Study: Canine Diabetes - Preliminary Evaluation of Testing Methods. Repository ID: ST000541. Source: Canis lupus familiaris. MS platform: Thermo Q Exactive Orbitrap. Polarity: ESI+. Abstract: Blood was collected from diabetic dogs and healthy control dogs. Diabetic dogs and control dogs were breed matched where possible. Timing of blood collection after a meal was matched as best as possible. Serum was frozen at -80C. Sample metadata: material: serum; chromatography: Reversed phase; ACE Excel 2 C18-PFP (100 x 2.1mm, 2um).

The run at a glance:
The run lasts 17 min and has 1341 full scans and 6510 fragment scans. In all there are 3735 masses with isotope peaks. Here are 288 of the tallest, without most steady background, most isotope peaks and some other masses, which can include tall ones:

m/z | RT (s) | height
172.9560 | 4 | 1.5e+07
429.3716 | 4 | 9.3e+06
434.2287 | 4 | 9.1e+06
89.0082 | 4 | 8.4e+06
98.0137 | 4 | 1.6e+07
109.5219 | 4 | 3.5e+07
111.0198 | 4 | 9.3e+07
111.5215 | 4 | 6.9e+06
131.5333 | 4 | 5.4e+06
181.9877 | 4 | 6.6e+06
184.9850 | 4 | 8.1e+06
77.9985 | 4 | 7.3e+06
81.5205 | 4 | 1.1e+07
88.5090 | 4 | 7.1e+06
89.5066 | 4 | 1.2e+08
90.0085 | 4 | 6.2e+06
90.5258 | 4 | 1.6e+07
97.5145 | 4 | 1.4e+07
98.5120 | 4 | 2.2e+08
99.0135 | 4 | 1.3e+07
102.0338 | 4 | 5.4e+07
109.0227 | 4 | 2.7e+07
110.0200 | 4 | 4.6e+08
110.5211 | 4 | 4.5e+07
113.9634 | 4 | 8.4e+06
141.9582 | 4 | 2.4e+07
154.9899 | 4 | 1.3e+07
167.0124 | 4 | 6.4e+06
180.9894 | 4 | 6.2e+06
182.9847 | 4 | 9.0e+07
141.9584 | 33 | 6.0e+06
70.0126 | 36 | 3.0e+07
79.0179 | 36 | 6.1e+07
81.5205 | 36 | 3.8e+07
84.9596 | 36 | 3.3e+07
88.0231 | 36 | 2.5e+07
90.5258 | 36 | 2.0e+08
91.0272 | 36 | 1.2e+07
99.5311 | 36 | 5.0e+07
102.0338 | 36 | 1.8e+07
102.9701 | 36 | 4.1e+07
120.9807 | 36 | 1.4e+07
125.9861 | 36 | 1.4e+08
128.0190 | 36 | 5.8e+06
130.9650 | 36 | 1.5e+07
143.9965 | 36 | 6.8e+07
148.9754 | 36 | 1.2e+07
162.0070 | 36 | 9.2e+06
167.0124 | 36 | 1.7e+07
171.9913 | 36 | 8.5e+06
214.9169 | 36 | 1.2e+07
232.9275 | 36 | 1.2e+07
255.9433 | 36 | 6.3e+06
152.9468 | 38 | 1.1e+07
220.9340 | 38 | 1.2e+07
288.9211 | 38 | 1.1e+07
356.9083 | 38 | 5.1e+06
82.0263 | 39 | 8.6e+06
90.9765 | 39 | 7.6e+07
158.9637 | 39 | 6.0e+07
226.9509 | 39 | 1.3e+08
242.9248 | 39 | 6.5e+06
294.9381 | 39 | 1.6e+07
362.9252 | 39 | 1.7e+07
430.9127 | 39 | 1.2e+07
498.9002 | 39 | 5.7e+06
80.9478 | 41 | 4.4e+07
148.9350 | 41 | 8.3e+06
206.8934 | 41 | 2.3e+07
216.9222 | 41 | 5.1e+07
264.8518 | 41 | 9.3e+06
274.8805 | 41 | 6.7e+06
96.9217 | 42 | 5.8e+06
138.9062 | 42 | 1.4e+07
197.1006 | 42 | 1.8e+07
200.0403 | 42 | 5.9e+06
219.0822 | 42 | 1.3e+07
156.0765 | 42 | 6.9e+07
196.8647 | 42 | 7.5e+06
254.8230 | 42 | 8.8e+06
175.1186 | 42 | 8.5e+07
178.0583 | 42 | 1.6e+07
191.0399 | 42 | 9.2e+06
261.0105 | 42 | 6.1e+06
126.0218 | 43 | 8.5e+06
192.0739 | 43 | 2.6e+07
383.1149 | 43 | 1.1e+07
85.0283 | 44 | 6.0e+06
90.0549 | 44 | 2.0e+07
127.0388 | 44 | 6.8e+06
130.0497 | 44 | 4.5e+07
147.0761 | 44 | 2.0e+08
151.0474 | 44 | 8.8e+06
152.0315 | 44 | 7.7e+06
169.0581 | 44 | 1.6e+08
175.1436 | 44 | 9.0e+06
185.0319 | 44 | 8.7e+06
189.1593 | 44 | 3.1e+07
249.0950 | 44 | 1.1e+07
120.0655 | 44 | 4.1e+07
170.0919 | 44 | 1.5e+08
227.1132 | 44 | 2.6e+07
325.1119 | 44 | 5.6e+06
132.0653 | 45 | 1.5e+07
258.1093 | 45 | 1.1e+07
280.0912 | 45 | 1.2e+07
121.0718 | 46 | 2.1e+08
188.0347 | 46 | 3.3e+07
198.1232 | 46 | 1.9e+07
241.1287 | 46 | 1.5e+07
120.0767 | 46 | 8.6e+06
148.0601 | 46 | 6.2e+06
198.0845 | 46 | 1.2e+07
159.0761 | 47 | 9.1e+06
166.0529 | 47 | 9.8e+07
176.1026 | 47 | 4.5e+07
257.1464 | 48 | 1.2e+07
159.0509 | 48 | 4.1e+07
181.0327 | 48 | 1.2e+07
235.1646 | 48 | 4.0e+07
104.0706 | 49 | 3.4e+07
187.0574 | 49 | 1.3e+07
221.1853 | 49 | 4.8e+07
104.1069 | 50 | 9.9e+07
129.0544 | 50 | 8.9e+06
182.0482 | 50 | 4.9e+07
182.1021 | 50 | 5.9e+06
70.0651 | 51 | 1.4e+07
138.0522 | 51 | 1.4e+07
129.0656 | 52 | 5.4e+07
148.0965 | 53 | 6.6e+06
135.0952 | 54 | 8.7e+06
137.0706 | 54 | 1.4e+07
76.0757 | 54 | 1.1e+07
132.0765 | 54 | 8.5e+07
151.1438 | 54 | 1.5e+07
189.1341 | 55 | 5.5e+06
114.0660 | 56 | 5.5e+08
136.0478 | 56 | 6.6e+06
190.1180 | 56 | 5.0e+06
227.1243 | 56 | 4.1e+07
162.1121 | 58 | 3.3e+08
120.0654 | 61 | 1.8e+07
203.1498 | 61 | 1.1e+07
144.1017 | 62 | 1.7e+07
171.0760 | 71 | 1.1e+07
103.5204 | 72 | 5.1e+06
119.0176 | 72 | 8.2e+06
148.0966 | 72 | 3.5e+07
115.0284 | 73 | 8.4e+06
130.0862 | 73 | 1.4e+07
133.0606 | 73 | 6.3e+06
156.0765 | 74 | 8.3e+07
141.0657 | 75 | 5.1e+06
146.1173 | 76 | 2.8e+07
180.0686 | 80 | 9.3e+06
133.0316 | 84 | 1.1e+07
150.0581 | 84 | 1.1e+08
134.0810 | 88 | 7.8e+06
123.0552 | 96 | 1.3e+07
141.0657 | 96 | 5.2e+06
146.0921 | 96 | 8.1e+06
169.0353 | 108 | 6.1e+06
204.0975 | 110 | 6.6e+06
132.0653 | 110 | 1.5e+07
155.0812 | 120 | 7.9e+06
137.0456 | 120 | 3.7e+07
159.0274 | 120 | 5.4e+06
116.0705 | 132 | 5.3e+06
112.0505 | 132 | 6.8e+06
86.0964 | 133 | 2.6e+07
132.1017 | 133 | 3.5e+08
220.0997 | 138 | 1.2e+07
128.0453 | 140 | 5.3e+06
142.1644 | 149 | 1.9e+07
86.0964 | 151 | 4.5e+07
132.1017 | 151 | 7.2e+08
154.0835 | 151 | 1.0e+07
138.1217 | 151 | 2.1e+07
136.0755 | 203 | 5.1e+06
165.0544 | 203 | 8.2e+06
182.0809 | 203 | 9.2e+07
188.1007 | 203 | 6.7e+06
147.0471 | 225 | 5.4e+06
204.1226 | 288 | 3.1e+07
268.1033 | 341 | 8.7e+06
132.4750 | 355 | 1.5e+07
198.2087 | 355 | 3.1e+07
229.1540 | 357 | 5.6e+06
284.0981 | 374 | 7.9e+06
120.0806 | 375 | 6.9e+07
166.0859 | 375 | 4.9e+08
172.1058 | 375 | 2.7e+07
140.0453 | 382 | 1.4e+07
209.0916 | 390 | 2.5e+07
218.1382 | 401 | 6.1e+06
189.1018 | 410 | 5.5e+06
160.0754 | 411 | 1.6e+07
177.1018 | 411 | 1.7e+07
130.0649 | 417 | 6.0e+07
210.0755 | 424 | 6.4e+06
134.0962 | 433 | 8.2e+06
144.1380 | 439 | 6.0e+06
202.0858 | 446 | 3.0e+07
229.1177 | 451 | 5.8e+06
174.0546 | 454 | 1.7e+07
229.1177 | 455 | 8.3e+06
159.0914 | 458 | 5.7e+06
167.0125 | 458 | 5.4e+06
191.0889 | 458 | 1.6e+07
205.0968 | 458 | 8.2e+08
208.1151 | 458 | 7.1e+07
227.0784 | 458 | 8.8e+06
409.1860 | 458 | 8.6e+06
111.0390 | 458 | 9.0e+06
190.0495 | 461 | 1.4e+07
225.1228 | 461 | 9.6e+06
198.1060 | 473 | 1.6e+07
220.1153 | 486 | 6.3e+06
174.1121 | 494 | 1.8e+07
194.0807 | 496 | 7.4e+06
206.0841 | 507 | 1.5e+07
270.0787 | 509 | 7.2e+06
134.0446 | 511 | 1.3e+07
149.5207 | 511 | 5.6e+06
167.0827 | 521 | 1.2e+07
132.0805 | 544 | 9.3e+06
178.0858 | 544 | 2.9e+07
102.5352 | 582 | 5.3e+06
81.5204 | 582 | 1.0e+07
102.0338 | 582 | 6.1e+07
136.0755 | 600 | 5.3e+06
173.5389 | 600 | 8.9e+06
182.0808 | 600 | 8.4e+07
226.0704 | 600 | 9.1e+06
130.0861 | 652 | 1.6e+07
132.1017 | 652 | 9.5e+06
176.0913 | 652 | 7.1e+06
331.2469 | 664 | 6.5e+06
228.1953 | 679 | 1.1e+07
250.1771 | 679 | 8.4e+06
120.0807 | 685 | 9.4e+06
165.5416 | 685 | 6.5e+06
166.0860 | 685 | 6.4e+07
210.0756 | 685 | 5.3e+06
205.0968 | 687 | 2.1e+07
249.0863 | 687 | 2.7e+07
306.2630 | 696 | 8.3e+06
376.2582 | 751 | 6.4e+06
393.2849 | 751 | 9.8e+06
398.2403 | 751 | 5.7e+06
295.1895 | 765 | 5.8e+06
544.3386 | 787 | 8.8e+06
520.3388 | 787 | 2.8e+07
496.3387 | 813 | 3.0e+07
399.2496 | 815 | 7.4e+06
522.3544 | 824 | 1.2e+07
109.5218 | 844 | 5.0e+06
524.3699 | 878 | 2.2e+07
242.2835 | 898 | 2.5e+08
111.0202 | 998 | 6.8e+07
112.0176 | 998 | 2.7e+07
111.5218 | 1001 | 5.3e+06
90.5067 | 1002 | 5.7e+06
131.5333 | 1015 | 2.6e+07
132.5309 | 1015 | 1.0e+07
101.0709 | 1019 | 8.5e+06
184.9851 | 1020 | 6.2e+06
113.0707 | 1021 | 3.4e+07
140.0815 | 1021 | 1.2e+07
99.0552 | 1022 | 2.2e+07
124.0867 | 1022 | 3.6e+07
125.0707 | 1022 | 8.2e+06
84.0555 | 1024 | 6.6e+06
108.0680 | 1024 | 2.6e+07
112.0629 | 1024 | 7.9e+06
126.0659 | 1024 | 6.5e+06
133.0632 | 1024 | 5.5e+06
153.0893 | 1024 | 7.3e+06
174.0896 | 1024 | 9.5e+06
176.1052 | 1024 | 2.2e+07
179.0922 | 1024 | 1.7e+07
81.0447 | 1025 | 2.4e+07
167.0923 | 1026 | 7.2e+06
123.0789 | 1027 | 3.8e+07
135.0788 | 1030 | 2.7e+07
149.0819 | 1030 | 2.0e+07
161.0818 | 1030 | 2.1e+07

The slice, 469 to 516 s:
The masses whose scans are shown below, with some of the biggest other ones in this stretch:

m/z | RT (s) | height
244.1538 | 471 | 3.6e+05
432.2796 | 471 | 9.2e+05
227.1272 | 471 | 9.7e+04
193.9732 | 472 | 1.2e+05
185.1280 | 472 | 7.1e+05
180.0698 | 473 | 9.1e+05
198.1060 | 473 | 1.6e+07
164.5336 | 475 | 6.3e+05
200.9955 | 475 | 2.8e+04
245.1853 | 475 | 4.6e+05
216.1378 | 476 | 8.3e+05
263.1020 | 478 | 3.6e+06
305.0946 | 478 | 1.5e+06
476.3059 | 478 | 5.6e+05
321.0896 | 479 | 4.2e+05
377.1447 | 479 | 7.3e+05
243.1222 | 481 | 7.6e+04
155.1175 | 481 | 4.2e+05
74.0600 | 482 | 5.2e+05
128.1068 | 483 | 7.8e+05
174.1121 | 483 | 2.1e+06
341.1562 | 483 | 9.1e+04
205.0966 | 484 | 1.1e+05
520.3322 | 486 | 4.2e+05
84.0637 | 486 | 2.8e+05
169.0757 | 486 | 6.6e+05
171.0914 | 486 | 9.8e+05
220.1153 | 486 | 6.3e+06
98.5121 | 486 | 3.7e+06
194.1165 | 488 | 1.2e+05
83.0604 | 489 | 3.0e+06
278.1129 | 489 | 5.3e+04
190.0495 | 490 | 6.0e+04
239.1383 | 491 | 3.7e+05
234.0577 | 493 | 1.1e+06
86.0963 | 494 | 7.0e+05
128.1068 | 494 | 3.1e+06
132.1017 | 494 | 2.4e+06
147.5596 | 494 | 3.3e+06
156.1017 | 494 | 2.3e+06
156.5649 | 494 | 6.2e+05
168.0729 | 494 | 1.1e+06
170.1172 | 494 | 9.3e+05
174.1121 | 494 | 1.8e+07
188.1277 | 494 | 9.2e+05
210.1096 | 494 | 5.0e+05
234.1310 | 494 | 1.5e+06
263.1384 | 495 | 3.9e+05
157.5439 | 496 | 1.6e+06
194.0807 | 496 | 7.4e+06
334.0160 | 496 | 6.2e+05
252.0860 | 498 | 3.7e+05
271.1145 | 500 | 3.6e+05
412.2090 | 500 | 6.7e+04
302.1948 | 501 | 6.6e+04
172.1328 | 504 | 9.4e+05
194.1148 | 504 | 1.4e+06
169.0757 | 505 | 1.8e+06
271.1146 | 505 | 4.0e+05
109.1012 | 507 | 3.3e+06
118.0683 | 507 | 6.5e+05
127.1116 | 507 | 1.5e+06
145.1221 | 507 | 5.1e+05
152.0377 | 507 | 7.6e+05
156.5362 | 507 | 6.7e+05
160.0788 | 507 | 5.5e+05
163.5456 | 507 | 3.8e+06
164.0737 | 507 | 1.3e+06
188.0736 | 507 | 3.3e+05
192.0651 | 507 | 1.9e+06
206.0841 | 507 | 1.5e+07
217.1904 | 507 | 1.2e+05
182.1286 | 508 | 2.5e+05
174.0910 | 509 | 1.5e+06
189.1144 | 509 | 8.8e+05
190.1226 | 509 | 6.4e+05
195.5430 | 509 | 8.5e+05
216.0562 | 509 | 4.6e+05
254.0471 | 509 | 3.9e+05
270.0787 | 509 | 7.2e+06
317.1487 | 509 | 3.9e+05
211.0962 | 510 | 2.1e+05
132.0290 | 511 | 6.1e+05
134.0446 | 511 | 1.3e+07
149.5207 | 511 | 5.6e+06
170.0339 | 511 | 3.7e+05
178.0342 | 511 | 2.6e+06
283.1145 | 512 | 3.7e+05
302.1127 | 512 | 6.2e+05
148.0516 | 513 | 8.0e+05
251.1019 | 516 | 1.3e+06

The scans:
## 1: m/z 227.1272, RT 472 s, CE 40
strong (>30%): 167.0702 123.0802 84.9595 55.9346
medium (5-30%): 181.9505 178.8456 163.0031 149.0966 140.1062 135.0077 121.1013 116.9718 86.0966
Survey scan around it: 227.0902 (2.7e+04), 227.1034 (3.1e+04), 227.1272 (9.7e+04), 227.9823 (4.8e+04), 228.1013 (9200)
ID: Formula: undetermined. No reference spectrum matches.

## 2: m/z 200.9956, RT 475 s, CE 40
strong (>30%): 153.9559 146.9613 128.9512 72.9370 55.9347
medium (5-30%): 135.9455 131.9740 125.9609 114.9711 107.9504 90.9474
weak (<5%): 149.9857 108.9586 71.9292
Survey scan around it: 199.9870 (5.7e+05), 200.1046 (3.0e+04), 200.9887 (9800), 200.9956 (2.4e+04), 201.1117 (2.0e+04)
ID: Reads as inorganic or metal-containing ion. Estimated probability 0.80. The spectrum may be mixed.

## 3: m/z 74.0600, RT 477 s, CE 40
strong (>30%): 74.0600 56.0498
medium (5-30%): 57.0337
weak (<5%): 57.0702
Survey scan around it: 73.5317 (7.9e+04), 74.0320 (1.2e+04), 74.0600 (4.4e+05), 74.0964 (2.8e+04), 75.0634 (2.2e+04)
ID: [M+H]+ of C3H7NO; best candidate, uncertain: Aminoacetone, CC(=O)CN. Estimated probability 0.52.
Structure candidates for C3H7NO [M+H]+, most likely first: Aminoacetone, CC(=O)CN (52%) | other (48%)
Peak assignments: 74.0600 C3H8NO+ (precursor) | 57.0337 C3H5O+ (loss of NH3) | 56.0498 C3H6N+ (loss of H2O)

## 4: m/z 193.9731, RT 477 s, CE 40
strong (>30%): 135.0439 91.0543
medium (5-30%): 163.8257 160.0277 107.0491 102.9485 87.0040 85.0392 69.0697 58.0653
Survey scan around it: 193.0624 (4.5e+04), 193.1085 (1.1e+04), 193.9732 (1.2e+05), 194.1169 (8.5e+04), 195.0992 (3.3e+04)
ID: Formula: undetermined. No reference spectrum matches.

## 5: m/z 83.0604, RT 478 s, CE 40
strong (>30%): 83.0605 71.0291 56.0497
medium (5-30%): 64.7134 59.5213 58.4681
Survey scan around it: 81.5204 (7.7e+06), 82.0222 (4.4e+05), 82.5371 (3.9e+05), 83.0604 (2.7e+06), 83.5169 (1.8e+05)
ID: [M+H]+ of C4H6N2; best candidate, uncertain: Fomepizole, Cc1cn[nH]c1.

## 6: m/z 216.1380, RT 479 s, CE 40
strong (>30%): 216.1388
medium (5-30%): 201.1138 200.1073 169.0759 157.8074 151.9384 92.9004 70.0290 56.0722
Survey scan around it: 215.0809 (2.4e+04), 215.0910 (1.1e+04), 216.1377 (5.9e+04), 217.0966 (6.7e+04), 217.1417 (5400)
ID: Tentative composition C14H18NO+.

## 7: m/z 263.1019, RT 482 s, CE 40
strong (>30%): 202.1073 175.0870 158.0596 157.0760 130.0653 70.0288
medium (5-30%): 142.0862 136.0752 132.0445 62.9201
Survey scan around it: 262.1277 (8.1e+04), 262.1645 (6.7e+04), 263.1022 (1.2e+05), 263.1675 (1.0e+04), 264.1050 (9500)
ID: C13H15N2O4+; most likely C13H14N2O4 as [M+H]+. No structure assigned. Estimated probability 0.92. Likely class: Indoles and derivatives. A better scan would help confirm this.
Structure candidates for C13H14N2O4 [M+H]+, most likely first: CC(=O)N1C(C(=O)O)CC2(O)c3ccccc3NC12 (36%) | 2-acetamido-3-(2-oxo-1,3-dihydroindol-3-yl)propanoic acid, CC(=O)NC(CC1C(=O)Nc2ccccc21)C(=O)O (15%) | other (49%)
Peak assignments: 175.0870 C10H11N2O+ (loss of C3H4O3) | 158.0596 C10H8NO+ (loss of C3H7NO3) | 157.0760 C10H9N2+ (loss of C3H6O4) | 142.0862 C7H12NO2+ (loss of C6H3NO2) | 136.0752 C8H10NO+ (loss of C5H5NO3) | 132.0445 C8H6NO+ (loss of C5H9NO3) | 130.0653 C9H8N+ (loss of C4H7NO4) | 70.0288 C3H4NO+ (loss of C10H11NO3)

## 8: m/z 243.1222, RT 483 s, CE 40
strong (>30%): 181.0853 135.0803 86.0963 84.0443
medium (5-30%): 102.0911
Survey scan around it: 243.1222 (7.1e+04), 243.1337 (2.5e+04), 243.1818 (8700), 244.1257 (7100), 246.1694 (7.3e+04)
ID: Formula: undetermined. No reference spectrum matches.

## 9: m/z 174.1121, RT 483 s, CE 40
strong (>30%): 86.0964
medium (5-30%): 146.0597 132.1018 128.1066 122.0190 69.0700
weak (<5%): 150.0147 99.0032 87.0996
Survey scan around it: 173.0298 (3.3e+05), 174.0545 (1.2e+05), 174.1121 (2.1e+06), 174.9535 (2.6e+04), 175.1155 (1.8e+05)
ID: C8H16NO3+; most likely C8H15NO3 as [M+H]+. No structure assigned. Estimated probability 0.98.
Structure candidates for C8H15NO3 [M+H]+, most likely first: N-acetyl-l-leucine, CC(=O)NC(CC(C)C)C(=O)O (19%) | N-Acetyl-allo-isoleucine, CCC(C)C(NC(C)=O)C(=O)O (12%) | N-acetyl-d-norleucine, CCCCC(NC(C)=O)C(=O)O (10%) | other (59%)
Peak assignments: 132.1018 C6H14NO2+ (loss of C2H2O) | 128.1066 C7H14NO+ (loss of CH2O2) | 86.0964 C5H12N+ (loss of C3H4O3) | 69.0700 C5H9+ (loss of C3H7NO3)

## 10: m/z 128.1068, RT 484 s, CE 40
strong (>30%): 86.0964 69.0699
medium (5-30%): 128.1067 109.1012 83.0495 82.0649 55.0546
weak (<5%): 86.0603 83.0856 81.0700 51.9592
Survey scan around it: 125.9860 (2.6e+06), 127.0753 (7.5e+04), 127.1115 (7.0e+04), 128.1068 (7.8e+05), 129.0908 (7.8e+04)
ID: Elutes with scan 9, whose fragments include this mass, so it may be a piece formed before the scan. Going by this scan only: Ion formula C7H14NO+; adduct and structure open. Estimated probability 1.00.
Peak assignments: 128.1067 C7H14NO+ (precursor) | 86.0964 C5H12N+ (loss of C2H2O) | 86.0603 C4H8NO+ (loss of C3H6) | 83.0856 C6H11+ (loss of CH3NO) | 83.0495 C5H7O+ (loss of C2H7N) | 82.0649 C5H8N+ (loss of C2H6O) | 81.0700 C6H9+ (loss of CH5NO) | 69.0699 C5H9+ (loss of C2H5NO) | 55.0546 C4H7+ (loss of C3H7NO)

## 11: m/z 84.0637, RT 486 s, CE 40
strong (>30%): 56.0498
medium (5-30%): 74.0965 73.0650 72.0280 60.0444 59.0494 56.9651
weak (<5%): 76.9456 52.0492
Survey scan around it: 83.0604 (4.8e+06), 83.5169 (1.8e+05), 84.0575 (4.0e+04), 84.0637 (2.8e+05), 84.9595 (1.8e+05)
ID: Ion formula C4H7N2+; adduct and structure open. What was isolated is the M+1 isotope of that ion. Estimated probability 0.95. The spectrum may be mixed.

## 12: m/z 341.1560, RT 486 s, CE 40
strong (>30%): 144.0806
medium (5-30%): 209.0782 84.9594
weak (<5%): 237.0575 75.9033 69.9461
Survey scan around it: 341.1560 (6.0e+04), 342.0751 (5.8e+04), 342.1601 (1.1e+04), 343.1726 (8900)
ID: Formula: undetermined. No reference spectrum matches.

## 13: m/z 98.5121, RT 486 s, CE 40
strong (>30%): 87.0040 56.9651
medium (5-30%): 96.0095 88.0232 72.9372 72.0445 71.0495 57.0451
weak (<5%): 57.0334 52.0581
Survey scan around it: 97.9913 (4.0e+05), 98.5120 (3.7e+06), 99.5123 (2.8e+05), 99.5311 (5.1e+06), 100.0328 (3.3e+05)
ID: Formula: undetermined. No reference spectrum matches.

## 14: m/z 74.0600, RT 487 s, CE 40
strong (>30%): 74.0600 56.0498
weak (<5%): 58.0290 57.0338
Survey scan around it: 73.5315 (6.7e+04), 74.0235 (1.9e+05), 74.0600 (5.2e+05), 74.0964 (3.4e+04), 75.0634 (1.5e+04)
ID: C3H8NO+; most likely C3H7NO as [M+H]+. No structure assigned. Estimated probability 0.95.
Structure candidates for C3H7NO [M+H]+, most likely first: Aminoacetone, CC(=O)CN (24%) | Acetone oxime, CC(C)=NO (6%) | N-Methylacetamide, CNC(C)=O (3%) | 3-Aminopropanal, NCCC=O (3%) | other (64%)
Peak assignments: 74.0600 C3H8NO+ (precursor) | 57.0338 C3H5O+ (loss of NH3) | 56.0498 C3H6N+ (loss of H2O)

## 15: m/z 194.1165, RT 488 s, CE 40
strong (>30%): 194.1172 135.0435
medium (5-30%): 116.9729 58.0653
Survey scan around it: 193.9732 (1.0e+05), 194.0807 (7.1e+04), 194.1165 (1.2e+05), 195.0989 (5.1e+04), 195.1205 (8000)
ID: Ion formula C11H16NO2+; adduct and structure open. Estimated probability 0.99.
Structure candidates, most likely first: (3-carboxyphenyl)methyl-trimethylazanium, C[N+](C)(C)Cc1cccc(C(=O)O)c1 as [M]+ (35%) | (4-carboxyphenyl)methyl-trimethylazanium, C[N+](C)(C)Cc1ccc(C(=O)O)cc1 as [M]+ (21%) | 1,3-Benzodioxolylbutanamine, CCC(N)Cc1ccc2c(c1)OCO2 as [M+H]+ (5%) | other (39%)
Peak assignments: 194.1172 C11H16NO2+ (precursor) | 135.0435 C8H7O2+ (loss of C3H9N) | 58.0653 C3H8N+ (loss of C8H8O2)

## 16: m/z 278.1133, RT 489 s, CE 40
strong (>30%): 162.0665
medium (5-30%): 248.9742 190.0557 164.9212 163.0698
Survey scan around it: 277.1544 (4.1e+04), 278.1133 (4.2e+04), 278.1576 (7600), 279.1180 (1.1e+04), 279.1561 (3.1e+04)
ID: Tentative composition C13H16N3O4+. Estimated probability 0.50.
Peak assignments: 162.0665 C8H8N3O+ (loss of C5H8O3)

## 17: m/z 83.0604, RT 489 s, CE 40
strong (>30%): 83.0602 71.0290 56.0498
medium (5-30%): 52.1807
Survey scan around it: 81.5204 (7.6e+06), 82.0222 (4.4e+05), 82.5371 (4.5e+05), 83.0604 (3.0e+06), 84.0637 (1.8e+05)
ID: [M+H]+ of C4H6N2; best candidate, uncertain: Fomepizole, Cc1cn[nH]c1. Estimated probability 0.67. Likely class: Azoles.
Structure candidates for C4H6N2 [M+H]+, most likely first: Fomepizole, Cc1cn[nH]c1 (67%) | 4-methylimidazole, Cc1cnc[nH]1 (4%) | 1-Methylimidazole, Cn1ccnc1 (3%) | other (26%)
Peak assignments: 83.0602 C4H7N2+ (precursor) | 56.0498 C3H6N+ (loss of HCN)

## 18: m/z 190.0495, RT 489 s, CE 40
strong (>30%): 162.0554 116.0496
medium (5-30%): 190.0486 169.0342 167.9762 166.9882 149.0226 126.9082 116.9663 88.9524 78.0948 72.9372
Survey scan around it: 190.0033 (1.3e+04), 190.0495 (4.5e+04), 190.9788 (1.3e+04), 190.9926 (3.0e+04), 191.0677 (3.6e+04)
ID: C10H8NO3+; most likely C10H7NO3 as [M+H]+. No structure assigned. Estimated probability 0.94.
Structure candidates for C10H7NO3 [M+H]+, most likely first: Kynurenic acid, O=C(O)c1cc(=O)c2ccccc2[nH]1 (49%) | 8-hydroxy-2-quinolinecarboxylic acid, O=C(O)c1ccc2cccc(O)c2n1 (6%) | other (45%)
Peak assignments: 190.0486 C10H8NO3+ (precursor) | 162.0554 C9H8NO2+ (loss of CO) | 149.0226 C8H5O3+ (loss of C2H3N) | 116.0496 C8H6N+ (loss of C2H2O3)

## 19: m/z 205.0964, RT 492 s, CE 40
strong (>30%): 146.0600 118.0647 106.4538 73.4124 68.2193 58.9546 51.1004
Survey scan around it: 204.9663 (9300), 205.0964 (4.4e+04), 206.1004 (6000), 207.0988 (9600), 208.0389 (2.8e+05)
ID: Ion formula C11H13N2O2+; adduct and structure open. Some main peaks are unassigned, so the spectrum may be mixed.

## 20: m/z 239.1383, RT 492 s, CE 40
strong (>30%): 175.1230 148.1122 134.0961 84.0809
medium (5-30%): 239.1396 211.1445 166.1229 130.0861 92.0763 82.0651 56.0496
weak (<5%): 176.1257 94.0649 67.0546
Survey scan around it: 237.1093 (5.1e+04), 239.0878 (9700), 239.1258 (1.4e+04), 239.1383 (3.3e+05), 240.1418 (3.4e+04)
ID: C12H19N2O3+; most likely C12H18N2O3 as [M+H]+. No structure assigned. Estimated probability 0.84.
Peak assignments: 239.1396 C12H19N2O3+ (precursor) | 211.1445 C11H19N2O2+ (loss of CO) | 175.1230 C11H15N2+ (loss of CH2O2 + H2O) | 166.1229 C10H16NO+ (loss of C2H3NO2) | 148.1122 C10H14N+ (loss of C2H5NO3) | 134.0961 C9H12N+ (loss of C3H7NO3) | 130.0861 C6H12NO2+ (loss of C6H7NO) | 94.0649 C6H8N+ (loss of C6H11NO3) | 84.0809 C5H10N+ (loss of C7H9NO3) | 82.0651 C5H8N+ (loss of C7H11NO3) | 67.0546 C5H7+ (loss of C7H12N2O3) | 56.0496 C3H6N+ (loss of C9H13NO3)

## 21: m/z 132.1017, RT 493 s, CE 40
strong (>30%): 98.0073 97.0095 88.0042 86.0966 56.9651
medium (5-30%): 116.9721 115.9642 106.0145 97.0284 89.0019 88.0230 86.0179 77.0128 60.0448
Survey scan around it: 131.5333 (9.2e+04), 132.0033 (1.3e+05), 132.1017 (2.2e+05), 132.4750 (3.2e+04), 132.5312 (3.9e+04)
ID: C6H14NO2+; most likely C6H13NO2 as [M+H]+. No structure assigned. Some main peaks are unassigned, so the spectrum may be mixed. The spectrum may be mixed.

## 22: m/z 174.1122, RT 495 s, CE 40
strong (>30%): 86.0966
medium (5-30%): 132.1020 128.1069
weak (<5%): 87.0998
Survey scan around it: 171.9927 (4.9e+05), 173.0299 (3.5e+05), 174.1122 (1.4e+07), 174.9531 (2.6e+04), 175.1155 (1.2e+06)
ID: [M+H]+ of C8H15NO3; a weak lead is N-acetyl-l-leucine, CC(=O)NC(CC(C)C)C(=O)O or something close to it. Estimated probability 0.63.
Peak assignments: 132.1020 C6H14NO2+ (loss of C2H2O) | 128.1069 C7H14NO+ (loss of CH2O2) | 86.0966 C5H12N+ (loss of C3H4O3)

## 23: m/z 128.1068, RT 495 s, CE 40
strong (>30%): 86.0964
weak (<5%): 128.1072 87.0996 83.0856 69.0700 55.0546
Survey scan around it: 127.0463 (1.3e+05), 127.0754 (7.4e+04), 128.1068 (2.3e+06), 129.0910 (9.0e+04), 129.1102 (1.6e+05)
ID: Ion formula C7H14NO+; adduct and structure open. Estimated probability 1.00.
Structure candidates for C7H15NO2 [M+H-H2O]+, most likely first: 3-Amino-5-methylhexanoic acid, CC(C)CC(N)CC(=O)O (20%) | other (80%)
Peak assignments: 128.1072 C7H14NO+ (precursor) | 86.0964 C5H12N+ (loss of C2H2O)

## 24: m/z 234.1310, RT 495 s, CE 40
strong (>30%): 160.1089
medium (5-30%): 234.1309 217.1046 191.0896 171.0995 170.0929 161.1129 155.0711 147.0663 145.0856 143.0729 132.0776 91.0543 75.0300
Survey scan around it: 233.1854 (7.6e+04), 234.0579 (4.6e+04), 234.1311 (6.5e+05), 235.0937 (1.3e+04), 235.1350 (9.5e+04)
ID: Losses from the precursor: NH3 to 217.1046. Formula: undetermined. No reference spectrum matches.

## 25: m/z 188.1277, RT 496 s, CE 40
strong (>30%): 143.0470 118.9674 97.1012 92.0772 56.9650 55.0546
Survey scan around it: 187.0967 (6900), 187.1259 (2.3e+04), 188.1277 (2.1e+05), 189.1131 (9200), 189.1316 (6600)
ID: Tentative composition C9H18NO3+. Some main peaks are unassigned, so the spectrum may be mixed.

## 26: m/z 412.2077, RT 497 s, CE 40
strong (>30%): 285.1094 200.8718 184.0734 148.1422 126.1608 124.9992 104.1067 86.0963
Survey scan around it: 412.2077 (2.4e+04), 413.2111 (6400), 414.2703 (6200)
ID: Tentatively the lipid LPC 9:1;O (C17H34NO8P, [M+H]+). Estimated probability 0.70.
Peak assignments: 285.1094 C10H22O7P+ (loss of C7H13NO) | 184.0734 C5H15NO4P+ | 124.9992 C2H6O4P+ | 104.1067 C5H14NO+ | 86.0963 C5H12N+

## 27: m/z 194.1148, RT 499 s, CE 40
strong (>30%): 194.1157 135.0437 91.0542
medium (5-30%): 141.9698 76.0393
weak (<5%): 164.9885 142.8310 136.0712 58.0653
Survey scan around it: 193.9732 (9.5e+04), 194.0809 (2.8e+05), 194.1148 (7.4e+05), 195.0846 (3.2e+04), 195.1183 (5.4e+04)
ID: Ion formula C9H17NNaO2+; adduct and structure open. Another ion of the same compound would help confirm this. Estimated probability 0.95.
Peak assignments: 194.1157 C9H17NNaO2+ (precursor) | 91.0542 C7H7+ | 76.0393 C2H6NO2+ (loss of C7H11Na) | 58.0653 C3H8N+ (loss of C6H9NaO2)

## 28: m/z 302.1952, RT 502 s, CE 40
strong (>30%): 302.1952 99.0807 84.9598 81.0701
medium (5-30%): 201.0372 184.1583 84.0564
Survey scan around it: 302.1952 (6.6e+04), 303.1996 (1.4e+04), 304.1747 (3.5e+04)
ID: Tentative composition C15H28NO5+. A better scan would help confirm this. Estimated probability 0.77.
Peak assignments: 302.1952 C15H28NO5+ (precursor) | 99.0807 C6H11O+ | 81.0701 C6H9+

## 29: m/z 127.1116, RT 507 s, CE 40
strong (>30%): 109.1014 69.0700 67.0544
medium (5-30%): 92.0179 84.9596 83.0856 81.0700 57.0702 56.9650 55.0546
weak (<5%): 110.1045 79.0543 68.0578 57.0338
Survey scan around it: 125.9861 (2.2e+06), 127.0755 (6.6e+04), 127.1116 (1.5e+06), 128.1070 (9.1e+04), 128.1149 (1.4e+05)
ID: Ion formula C8H15O+; adduct and structure open. Estimated probability 1.00.
Peak assignments: 109.1014 C8H13+ (loss of H2O) | 83.0856 C6H11+ (loss of C2H4O) | 81.0700 C6H9+ (loss of C2H6O) | 69.0700 C5H9+ (loss of C3H6O) | 67.0544 C5H7+ (loss of C3H8O) | 57.0702 C4H9+ (loss of C4H6O) | 55.0546 C4H7+ (loss of C4H8O)

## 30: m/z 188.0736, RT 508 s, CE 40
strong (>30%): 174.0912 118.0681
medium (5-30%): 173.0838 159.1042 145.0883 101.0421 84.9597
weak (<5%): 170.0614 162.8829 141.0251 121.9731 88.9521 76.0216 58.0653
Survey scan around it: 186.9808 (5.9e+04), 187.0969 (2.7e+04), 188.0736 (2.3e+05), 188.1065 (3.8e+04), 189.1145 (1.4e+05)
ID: Ion formula C8H14NO2S+; adduct and structure open. Another ion of the same compound would help confirm this. Some main peaks are unassigned, so the spectrum may be mixed.

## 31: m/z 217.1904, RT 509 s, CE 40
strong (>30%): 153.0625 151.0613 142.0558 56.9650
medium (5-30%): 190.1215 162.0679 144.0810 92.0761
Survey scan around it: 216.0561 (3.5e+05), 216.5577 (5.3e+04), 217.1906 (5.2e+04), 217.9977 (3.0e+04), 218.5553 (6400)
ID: Formula: undetermined. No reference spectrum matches. The spectrum may be mixed.

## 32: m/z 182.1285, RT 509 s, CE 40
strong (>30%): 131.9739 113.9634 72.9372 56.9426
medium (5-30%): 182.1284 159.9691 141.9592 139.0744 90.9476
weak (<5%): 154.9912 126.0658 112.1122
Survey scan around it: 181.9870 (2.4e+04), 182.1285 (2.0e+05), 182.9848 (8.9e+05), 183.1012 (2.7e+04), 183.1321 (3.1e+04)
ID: Tentative composition C9H16N3O+. The call may need more than this one scan. Some main peaks are unassigned, so the spectrum may be mixed.

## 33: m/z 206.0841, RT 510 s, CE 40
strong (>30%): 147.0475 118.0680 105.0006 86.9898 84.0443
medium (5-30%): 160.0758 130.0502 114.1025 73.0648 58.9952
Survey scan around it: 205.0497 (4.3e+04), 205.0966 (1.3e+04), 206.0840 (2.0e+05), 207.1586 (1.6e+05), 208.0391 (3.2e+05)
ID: [M+H]+ of C8H15NO3S; best candidate, uncertain: N-Acetyl-S-propyl-cysteine, CCCSCC(NC(C)=O)C(=O)O. Estimated probability 0.65. Likely class: Carboxylic acids and derivatives.
Structure candidates for C8H15NO3S [M+H]+, most likely first: N-Acetyl-S-propyl-cysteine, CCCSCC(NC(C)=O)C(=O)O (65%) | other (35%)
Peak assignments: 147.0475 C6H11O2S+ (loss of C2H5NO) | 130.0502 C5H8NO3+ (loss of C3H8S) | 118.0680 C5H12NS+ (loss of C3H4O3) | 105.0006 C3H5O2S+ (loss of C5H11NO) | 86.9898 C3H3OS+ (loss of C5H13NO2) | 84.0443 C4H6NO+ (loss of C4H10O2S) | 73.0648 C4H9O+ (loss of C4H7NO2S) | 58.9952 C2H3S+ (loss of C6H13NO3)

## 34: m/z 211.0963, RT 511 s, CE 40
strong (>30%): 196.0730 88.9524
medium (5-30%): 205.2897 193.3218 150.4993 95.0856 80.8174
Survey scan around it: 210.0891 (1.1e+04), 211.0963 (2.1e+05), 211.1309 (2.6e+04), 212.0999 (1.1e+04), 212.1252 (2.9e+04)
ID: Tentative composition C11H15O4+. Estimated probability 0.60.
Peak assignments: 196.0730 C10H12O4+• | 95.0856 C7H11+ (loss of C4H4O4)

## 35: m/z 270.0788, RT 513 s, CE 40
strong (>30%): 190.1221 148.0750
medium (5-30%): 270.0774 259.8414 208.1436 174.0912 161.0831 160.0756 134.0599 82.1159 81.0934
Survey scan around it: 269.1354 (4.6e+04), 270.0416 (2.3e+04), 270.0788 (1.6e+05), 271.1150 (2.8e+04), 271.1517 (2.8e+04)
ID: Tentative composition C12H16NO4S+. Estimated probability 0.65.
Structure candidates for C12H15NO4S [M+H]+, most likely first: CC1=CC(C)(C)Nc2ccc(OS(=O)(=O)O)cc21 (in silico) (13%) | other (87%)
Peak assignments: 270.0774 C12H16NO4S+ (precursor) | 190.1221 C12H16NO+ (loss of SO3) | 174.0912 C11H12NO+ (loss of CH4O3S) | 160.0756 C10H10NO+ (loss of C2H6O3S) | 148.0750 C9H10NO+ (loss of C3H6O3S) | 134.0599 C8H8NO+ (loss of C4H8O3S)

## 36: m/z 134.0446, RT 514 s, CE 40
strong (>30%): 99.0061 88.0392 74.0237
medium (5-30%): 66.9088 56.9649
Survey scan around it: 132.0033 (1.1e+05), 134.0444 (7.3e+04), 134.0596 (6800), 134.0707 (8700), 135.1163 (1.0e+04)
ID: [M+H]+ of C4H7NO4; a weak lead is Aspartic acid, NC(CC(=O)O)C(=O)O or something close to it. Estimated probability 0.52. Likely class: Carboxylic acids and derivatives.
Structure candidates for C4H7NO4 [M+H]+, most likely first: Aspartic acid, NC(CC(=O)O)C(=O)O (48%) | 3-[formyl(hydroxy)amino]propanoic acid, O=CN(O)CCC(=O)O (4%) | other (48%)
Peak assignments: 88.0392 C3H6NO2+ (loss of CH2O2) | 74.0237 C2H4NO2+ (loss of C2H4O2)

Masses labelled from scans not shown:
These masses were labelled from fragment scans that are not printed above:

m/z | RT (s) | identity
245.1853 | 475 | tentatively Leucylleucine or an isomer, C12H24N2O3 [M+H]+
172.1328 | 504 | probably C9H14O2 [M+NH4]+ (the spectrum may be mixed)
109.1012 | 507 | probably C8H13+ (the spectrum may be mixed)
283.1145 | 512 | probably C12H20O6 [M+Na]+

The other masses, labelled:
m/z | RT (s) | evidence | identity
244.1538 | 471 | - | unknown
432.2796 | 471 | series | probably a PEG-type polymer or detergent, one of a series with steps of C2H4O
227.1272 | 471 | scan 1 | unknown
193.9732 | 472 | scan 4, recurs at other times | unknown (perhaps background, or a peak's tail)
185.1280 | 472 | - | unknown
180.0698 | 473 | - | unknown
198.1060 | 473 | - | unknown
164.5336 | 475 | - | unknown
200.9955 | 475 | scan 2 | probably an inorganic or metal-containing ion
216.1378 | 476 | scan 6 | tentatively C14H18NO+
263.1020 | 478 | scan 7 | probably C13H14N2O4 [M+H]+
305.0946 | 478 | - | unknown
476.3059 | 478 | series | probably a PEG-type polymer or detergent, one of a series with steps of C2H4O
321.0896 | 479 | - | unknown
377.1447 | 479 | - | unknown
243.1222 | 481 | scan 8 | unknown
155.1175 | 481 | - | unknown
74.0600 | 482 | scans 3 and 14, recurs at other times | tentatively Aminoacetone, C3H7NO [M+H]+ (perhaps background, or a peak's tail)
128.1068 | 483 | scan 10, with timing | C7H14NO+, probably an in-source fragment of the molecule that gives 174.1121 (C8H15NO3)
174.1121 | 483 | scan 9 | probably C8H15NO3 [M+H]+
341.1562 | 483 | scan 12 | unknown
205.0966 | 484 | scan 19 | probably C11H13N2O2+ (the spectrum may be mixed)
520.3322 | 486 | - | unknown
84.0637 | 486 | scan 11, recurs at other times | perhaps an isotope peak of C4H7N2+ (perhaps background, or a peak's tail)
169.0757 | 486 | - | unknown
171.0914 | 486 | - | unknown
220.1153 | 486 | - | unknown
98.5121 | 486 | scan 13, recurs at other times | unknown (perhaps background, or a peak's tail)
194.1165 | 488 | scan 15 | C11H16NO2+
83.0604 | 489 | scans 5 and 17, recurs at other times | tentatively Fomepizole, C4H6N2 [M+H]+ (perhaps background, or a peak's tail)
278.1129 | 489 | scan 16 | tentatively C13H16N3O4+
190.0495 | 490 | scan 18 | probably C10H7NO3 [M+H]+
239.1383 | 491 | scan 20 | probably C12H18N2O3 [M+H]+
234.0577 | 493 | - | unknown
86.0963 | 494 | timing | probably an in-source fragment of the molecule that gives 174.1121 (tentatively N-acetyl-l-leucine or an isomer)
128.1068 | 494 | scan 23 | C7H14NO+
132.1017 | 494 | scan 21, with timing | C6H14NO2+, probably an in-source fragment of the molecule that gives 174.1121 (tentatively N-acetyl-l-leucine or an isomer)
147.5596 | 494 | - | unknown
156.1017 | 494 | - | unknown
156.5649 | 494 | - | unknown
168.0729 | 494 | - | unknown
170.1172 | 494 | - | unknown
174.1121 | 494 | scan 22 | tentatively N-acetyl-l-leucine or an isomer, C8H15NO3 [M+H]+
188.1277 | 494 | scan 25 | tentatively C9H18NO3+ (the spectrum may be mixed)
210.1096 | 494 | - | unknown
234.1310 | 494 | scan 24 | unknown
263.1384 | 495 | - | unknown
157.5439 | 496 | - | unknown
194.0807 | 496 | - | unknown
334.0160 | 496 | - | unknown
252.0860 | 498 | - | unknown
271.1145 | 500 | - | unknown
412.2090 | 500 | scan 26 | tentatively LPC 9:1;O, C17H34NO8P [M+H]+
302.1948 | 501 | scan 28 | tentatively C15H28NO5+
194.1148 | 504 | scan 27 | probably C9H17NNaO2+
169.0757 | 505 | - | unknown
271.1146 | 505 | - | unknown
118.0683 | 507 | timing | probably an in-source fragment of the molecule that gives 206.0841 (tentatively N-Acetyl-S-propyl-cysteine)
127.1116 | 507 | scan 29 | C8H15O+
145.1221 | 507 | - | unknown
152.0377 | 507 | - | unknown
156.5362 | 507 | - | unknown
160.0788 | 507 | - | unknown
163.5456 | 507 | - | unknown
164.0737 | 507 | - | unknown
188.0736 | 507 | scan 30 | probably C8H14NO2S+ (the spectrum may be mixed)
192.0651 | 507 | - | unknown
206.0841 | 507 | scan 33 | tentatively N-Acetyl-S-propyl-cysteine, C8H15NO3S [M+H]+
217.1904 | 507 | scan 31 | unknown
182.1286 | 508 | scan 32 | tentatively C9H16N3O+ (the spectrum may be mixed)
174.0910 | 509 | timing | probably an in-source fragment of the molecule that gives 270.0787 (tentatively C12H16NO4S+)
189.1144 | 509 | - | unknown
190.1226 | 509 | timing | probably an in-source fragment of the molecule that gives 270.0787 (tentatively C12H16NO4S+)
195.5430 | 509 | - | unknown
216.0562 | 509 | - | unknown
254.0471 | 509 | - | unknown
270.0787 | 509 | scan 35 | tentatively C12H16NO4S+
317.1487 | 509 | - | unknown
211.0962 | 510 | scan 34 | tentatively C11H15O4+
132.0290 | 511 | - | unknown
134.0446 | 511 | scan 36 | tentatively Aspartic acid or an isomer, C4H7NO4 [M+H]+
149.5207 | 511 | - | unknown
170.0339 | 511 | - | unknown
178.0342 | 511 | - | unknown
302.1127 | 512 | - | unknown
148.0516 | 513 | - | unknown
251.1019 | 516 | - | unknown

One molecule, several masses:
- At 483 s, 2 masses probably come from one molecule, C8H15NO3: 174.1121 [M+H]+ and 128.1068 fragment.
- At 494 s, 3 masses probably come from one molecule, tentatively N-acetyl-l-leucine or an isomer (C8H15NO3): 174.1121 [M+H]+, 86.0963 fragment and 132.1017 fragment.
- At 507 s, 2 masses probably come from one molecule, tentatively N-Acetyl-S-propyl-cysteine (C8H15NO3S): 206.0841 [M+H]+ and 118.0683 fragment.